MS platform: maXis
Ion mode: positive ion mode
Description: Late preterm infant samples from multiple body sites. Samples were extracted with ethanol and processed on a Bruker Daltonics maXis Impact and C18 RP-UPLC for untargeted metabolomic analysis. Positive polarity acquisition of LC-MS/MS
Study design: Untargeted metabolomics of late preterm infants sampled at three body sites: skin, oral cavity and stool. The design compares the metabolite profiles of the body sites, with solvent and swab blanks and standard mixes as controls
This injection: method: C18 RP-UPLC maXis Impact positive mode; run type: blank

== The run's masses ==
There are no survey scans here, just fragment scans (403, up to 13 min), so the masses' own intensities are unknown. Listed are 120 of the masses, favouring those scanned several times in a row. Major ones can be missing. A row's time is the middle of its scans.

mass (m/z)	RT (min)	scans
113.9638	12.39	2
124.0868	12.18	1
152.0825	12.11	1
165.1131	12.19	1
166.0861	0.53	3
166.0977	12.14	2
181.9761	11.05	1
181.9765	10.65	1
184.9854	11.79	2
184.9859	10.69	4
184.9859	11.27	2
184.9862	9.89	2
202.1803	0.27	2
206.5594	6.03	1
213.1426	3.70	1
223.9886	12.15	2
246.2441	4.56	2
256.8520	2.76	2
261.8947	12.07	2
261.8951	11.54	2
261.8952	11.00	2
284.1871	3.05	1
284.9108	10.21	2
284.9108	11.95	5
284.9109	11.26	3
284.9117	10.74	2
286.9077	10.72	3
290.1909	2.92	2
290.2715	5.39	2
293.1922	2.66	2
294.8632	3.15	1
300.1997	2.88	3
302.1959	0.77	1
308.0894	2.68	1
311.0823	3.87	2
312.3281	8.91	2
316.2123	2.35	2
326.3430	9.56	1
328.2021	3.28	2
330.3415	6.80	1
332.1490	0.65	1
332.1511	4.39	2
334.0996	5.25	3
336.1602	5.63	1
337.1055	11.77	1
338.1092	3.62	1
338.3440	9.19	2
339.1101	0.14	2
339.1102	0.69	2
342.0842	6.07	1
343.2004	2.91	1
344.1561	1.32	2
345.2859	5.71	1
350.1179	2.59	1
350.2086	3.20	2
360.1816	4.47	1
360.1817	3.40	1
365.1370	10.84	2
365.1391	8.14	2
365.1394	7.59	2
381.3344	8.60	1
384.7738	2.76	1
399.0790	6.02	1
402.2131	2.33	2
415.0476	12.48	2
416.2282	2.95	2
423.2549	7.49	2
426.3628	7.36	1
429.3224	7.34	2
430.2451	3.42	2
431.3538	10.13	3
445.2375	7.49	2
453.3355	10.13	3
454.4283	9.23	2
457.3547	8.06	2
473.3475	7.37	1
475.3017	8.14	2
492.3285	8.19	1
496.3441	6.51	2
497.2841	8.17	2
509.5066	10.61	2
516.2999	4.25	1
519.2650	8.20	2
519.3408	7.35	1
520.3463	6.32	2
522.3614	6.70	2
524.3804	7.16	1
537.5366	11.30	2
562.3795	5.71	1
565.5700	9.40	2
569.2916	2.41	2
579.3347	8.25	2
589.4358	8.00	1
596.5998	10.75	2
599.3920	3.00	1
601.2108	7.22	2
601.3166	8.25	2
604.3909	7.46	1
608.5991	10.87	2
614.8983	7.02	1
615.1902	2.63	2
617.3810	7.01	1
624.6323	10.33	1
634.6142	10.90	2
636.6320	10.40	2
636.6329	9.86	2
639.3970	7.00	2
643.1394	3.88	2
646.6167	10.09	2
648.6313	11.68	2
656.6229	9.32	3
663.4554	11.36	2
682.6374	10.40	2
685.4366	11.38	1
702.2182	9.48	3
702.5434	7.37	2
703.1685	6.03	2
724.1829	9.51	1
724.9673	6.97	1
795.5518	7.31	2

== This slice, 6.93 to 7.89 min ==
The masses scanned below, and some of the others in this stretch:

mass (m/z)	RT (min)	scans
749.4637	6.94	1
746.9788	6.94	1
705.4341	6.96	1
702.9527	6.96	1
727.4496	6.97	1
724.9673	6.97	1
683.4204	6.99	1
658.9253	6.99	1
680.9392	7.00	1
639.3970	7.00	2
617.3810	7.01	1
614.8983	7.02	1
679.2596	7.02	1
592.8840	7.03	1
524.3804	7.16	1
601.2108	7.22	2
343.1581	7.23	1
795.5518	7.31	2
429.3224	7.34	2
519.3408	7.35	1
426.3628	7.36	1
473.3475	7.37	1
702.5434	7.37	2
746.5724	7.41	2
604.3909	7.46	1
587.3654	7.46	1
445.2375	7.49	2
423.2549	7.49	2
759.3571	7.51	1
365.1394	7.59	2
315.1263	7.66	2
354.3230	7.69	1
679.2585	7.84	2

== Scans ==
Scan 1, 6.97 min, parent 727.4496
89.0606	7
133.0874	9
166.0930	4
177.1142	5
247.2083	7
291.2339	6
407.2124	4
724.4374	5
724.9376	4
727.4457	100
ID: Low-mass fragments fit 89.0606 C4H9O2+. Commonly read as 89.0606 (polyethylene glycol unit), though other structures fit. No confident formula. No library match.

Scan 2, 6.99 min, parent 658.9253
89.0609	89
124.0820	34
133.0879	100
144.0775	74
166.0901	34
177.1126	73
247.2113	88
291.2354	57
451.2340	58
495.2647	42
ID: Low-mass fragments fit 89.0609 C4H9O2+. Commonly read as 89.0609 (polyethylene glycol unit), though other structures fit. No confident formula. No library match.

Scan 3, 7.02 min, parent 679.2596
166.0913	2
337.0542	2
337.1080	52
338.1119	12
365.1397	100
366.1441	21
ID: Ranked ion formulas (unconfirmed): C33H43O15+ 0.51. If right, neutral C33H42O15, [M+H]+. If C33H43O15+: peaks explained: 365.1397 C22H21O5+, 337.1080 C20H17O5+. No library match.

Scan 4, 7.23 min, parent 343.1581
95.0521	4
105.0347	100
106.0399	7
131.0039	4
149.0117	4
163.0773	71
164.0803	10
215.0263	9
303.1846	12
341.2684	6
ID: Tentatively Di(propylene glycol) dibenzoate, CC(COCC(C)OC(=O)c1ccccc1)OC(=O)c1ccccc1 (C20H22O5, [M+H]+). Class: Benzene and substituted derivatives.
Chance of each structure for C20H22O5 [M+H]+: 0.59 Di(propylene glycol) dibenzoate, CC(COCC(C)OC(=O)c1ccccc1)OC(=O)c1ccccc1 | 0.11 2-(2-benzoyloxypropoxy)propyl benzoate, CC(COC(=O)c1ccccc1)OCC(C)OC(=O)c1ccccc1 | 0.10 3-(3-benzoyloxypropoxy)propyl benzoate, O=C(OCCCOCCCOC(=O)c1ccccc1)c1ccccc1 | 0.09 2-(1-benzoyloxypropan-2-yloxy)propyl benzoate, CC(COC(=O)c1ccccc1)OC(C)COC(=O)c1ccccc1 | 0.11 other
Peaks: 105.0347: C7H5O+ | 163.0773: C10H11O2+

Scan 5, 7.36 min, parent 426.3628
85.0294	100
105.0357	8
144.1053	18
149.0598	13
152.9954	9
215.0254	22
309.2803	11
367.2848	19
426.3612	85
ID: Ion formula probably C25H48NO4+. A better scan would help confirm this.
Peaks: 85.0294: C4H5O2+ | 105.0357: C7H5O+ | 149.0598: C9H9O2+ | 309.2803: C20H37O2+ | 367.2848: C22H39O4+ | 426.3612: C25H48NO4+ precursor

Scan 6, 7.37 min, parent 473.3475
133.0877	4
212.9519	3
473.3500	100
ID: Ion C24H50NaO7+, likely [M+Na]+ of C24H50O7; structure open. A better scan would help confirm this.
Chance of each structure for C24H50O7 [M+Na]+: 0.33 Hexaethylene glycol monododecyl ether, CCCCCCCCCCCCOCCOCCOCCOCCOCCOCCO | 0.67 other

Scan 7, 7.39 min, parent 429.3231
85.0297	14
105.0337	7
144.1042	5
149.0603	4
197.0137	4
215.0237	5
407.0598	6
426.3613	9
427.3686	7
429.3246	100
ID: Low-mass fragments fit 144.1042 C7H14NO2+, 85.0297 C4H5O2+. No confident formula. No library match.

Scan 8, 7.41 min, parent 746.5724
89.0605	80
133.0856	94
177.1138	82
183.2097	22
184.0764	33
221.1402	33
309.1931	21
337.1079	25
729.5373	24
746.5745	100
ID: Low-mass fragments fit 89.0605 C4H9O2+. Commonly read as 89.0605 (polyethylene glycol unit), though other structures fit. No confident formula. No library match.

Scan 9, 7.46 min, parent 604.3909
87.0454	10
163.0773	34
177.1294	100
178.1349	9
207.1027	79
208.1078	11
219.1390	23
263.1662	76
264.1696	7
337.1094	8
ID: Likely Cc1cc(CCC(=O)OCCOCCOCCOC(=O)CCc2cc(C)c(O)c(C(C)(C)C)c2)cc(C(C)(C)C)c1O (C34H50O8, [M+NH4]+). Class: Benzene and substituted derivatives.
Chance of each structure for C34H50O8 [M+NH4]+: 0.85 Cc1cc(CCC(=O)OCCOCCOCCOC(=O)CCc2cc(C)c(O)c(C(C)(C)C)c2)cc(C(C)(C)C)c1O | 0.15 other
Peaks: 87.0454: C4H7O2+ | 163.0773: C10H11O2+ | 177.1294: C12H17O+ (*Cc1cc(C)c(O)c(C(C)(C)C)c1) | 207.1027: C12H15O3+ | 219.1390: C14H19O2+ (*C(=O)CCc1cc(C)c(O)c(C(C)(C)C)c1) | 263.1662: C16H23O3+ (*CCOC(=O)CCc1cc(C)c(O)c(C(C)(C)C)c1)

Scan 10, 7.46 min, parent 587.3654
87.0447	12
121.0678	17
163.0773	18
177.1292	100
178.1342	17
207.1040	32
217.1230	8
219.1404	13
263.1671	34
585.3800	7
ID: Appears at about the same time as scan 9, and together they fit one molecule, C34H50O8, as [M+NH4]+ there and [M+H]+ here. [M+H]+ of C34H50O8: Cc1cc(CCC(=O)OCCOCCOCCOC(=O)CCc2cc(C)c(O)c(C(C)(C)C)c2)cc(C(C)(C)C)c1O. Class: Benzene and substituted derivatives.
Chance of each structure for C34H50O8 [M+H]+: 0.90 Cc1cc(CCC(=O)OCCOCCOCCOC(=O)CCc2cc(C)c(O)c(C(C)(C)C)c2)cc(C(C)(C)C)c1O | 0.10 other
Peaks: 87.0447: C4H7O2+ | 163.0773: C10H11O2+ | 177.1292: C12H17O+ (*Cc1cc(C)c(O)c(C(C)(C)C)c1) | 207.1040: C12H15O3+ | 217.1230: C14H17O2+ | 219.1404: C14H19O2+ (*C(=O)CCc1cc(C)c(O)c(C(C)(C)C)c1) | 263.1671: C16H23O3+ (*CCOC(=O)CCc1cc(C)c(O)c(C(C)(C)C)c1)

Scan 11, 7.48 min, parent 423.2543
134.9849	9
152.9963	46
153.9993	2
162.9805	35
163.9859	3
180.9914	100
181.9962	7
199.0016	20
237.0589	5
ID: Tentatively dibutyl 2-dibutoxyphosphorylbutanedioate, CCCCOC(=O)CC(C(=O)OCCCC)P(=O)(OCCCC)OCCCC (C20H39O7P, [M+H]+). A better scan would help confirm this.
Chance of each structure for C20H39O7P [M+H]+: 0.54 dibutyl 2-dibutoxyphosphorylbutanedioate, CCCCOC(=O)CC(C(=O)OCCCC)P(=O)(OCCCC)OCCCC | 0.46 other
Peaks: 134.9849: C3H4O4P+ | 152.9963: C3H6O5P+ | 162.9805: C4H4O5P+ | 180.9914: C4H6O6P+

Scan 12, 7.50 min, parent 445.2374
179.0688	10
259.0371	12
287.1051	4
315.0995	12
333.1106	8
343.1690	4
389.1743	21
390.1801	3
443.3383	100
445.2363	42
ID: Comes out with scan 11, and together they fit one molecule, C20H39O7P, as [M+H]+ there and [M+Na]+ here. That would make the ion C20H39NaO7P+.

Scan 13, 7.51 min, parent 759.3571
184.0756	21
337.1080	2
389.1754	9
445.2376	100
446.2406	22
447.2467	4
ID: Ranked ion formulas (unconfirmed): C40H55O14+ 0.20. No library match.

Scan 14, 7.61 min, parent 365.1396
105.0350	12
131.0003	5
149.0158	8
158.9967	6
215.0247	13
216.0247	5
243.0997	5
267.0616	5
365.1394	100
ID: Ion formula probably C20H22NaO5+. A better scan would help confirm this.

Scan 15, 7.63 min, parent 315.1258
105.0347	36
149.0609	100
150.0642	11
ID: Likely Diethylene glycol dibenzoate, O=C(OCCOCCOC(=O)c1ccccc1)c1ccccc1 or a close isomer (C18H18O5, [M+H]+).
Chance of each structure for C18H18O5 [M+H]+: 0.45 Diethylene glycol dibenzoate, O=C(OCCOCCOC(=O)c1ccccc1)c1ccccc1 | 0.55 other
Peaks: 105.0347: C7H5O+ | 149.0609: C9H9O2+

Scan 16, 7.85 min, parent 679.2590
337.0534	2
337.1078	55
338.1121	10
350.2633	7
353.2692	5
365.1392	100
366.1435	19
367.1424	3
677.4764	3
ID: Ranked ion formulas (unconfirmed): C33H43O15+ 0.50. If right, neutral C33H42O15, [M+H]+. If C33H43O15+: peaks explained: 365.1392 C22H21O5+, 353.2692 C21H37O4+, 337.1078 C20H17O5+. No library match.

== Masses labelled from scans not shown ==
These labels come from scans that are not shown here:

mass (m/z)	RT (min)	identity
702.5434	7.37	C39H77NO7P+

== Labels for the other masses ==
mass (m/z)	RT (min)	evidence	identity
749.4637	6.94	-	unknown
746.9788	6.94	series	likely a PEG-type polymer or detergent, one of a series with steps of C2H4O
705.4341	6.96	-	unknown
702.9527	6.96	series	likely a PEG-type polymer or detergent, one of a series with steps of C2H4O
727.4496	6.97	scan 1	unknown
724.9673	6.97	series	likely a PEG-type polymer or detergent, one of a series with steps of C2H4O
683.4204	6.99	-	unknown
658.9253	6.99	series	likely a PEG-type polymer or detergent, one of a series with steps of C2H4O
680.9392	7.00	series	likely a PEG-type polymer or detergent, one of a series with steps of C2H4O
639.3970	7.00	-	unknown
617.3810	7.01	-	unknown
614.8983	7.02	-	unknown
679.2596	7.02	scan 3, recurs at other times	unknown (perhaps background, or a peak's tail)
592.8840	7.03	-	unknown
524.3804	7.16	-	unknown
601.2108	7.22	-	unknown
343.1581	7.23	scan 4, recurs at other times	tentatively Di(propylene glycol) dibenzoate, C20H22O5 [M+H]+, usually a lab contaminant (perhaps background, or a peak's tail)
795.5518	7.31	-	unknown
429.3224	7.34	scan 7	unknown
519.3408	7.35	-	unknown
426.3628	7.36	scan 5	tentatively C25H48NO4+
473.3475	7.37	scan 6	probably C24H50O7 [M+Na]+
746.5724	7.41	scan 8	unknown
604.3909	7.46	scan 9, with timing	probably [M+NH4]+ of the molecule that gives 587.3654 (C34H50O8), usually a lab contaminant
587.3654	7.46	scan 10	Cc1cc(CCC(=O)OCCOCCOCCOC(=O)CCc2cc(C)c(O)c(C(C)(C)C)c2)cc(C(C)(C)C)c1O, C34H50O8 [M+H]+, usually a lab contaminant
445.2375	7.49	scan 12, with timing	probably [M+Na]+ of the molecule that gives 423.2549 (tentatively dibutyl 2-dibutoxyphosphorylbutanedioate), usually a lab contaminant
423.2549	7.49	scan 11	tentatively dibutyl 2-dibutoxyphosphorylbutanedioate, C20H39O7P [M+H]+, usually a lab contaminant
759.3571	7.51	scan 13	unknown
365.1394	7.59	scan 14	tentatively C20H22NaO5+
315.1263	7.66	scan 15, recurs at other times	likely Diethylene glycol dibenzoate or an isomer, C18H18O5 [M+H]+, usually a lab contaminant (perhaps background, or a peak's tail)
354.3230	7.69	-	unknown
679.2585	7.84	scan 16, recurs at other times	unknown (perhaps background, or a peak's tail)

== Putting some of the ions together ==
- At 7.46 min, 2 masses probably come from one molecule, Cc1cc(CCC(=O)OCCOCCOCCOC(=O)CCc2cc(C)c(O)c(C(C)(C)C)c2)cc(C(C)(C)C)c1O (C34H50O8), usually a lab contaminant: 587.3654 [M+H]+ and 604.3909 [M+NH4]+.
- At 7.49 min, 2 masses probably come from one molecule, tentatively dibutyl 2-dibutoxyphosphorylbutanedioate (C20H39O7P), usually a lab contaminant: 423.2549 [M+H]+ and 445.2375 [M+Na]+.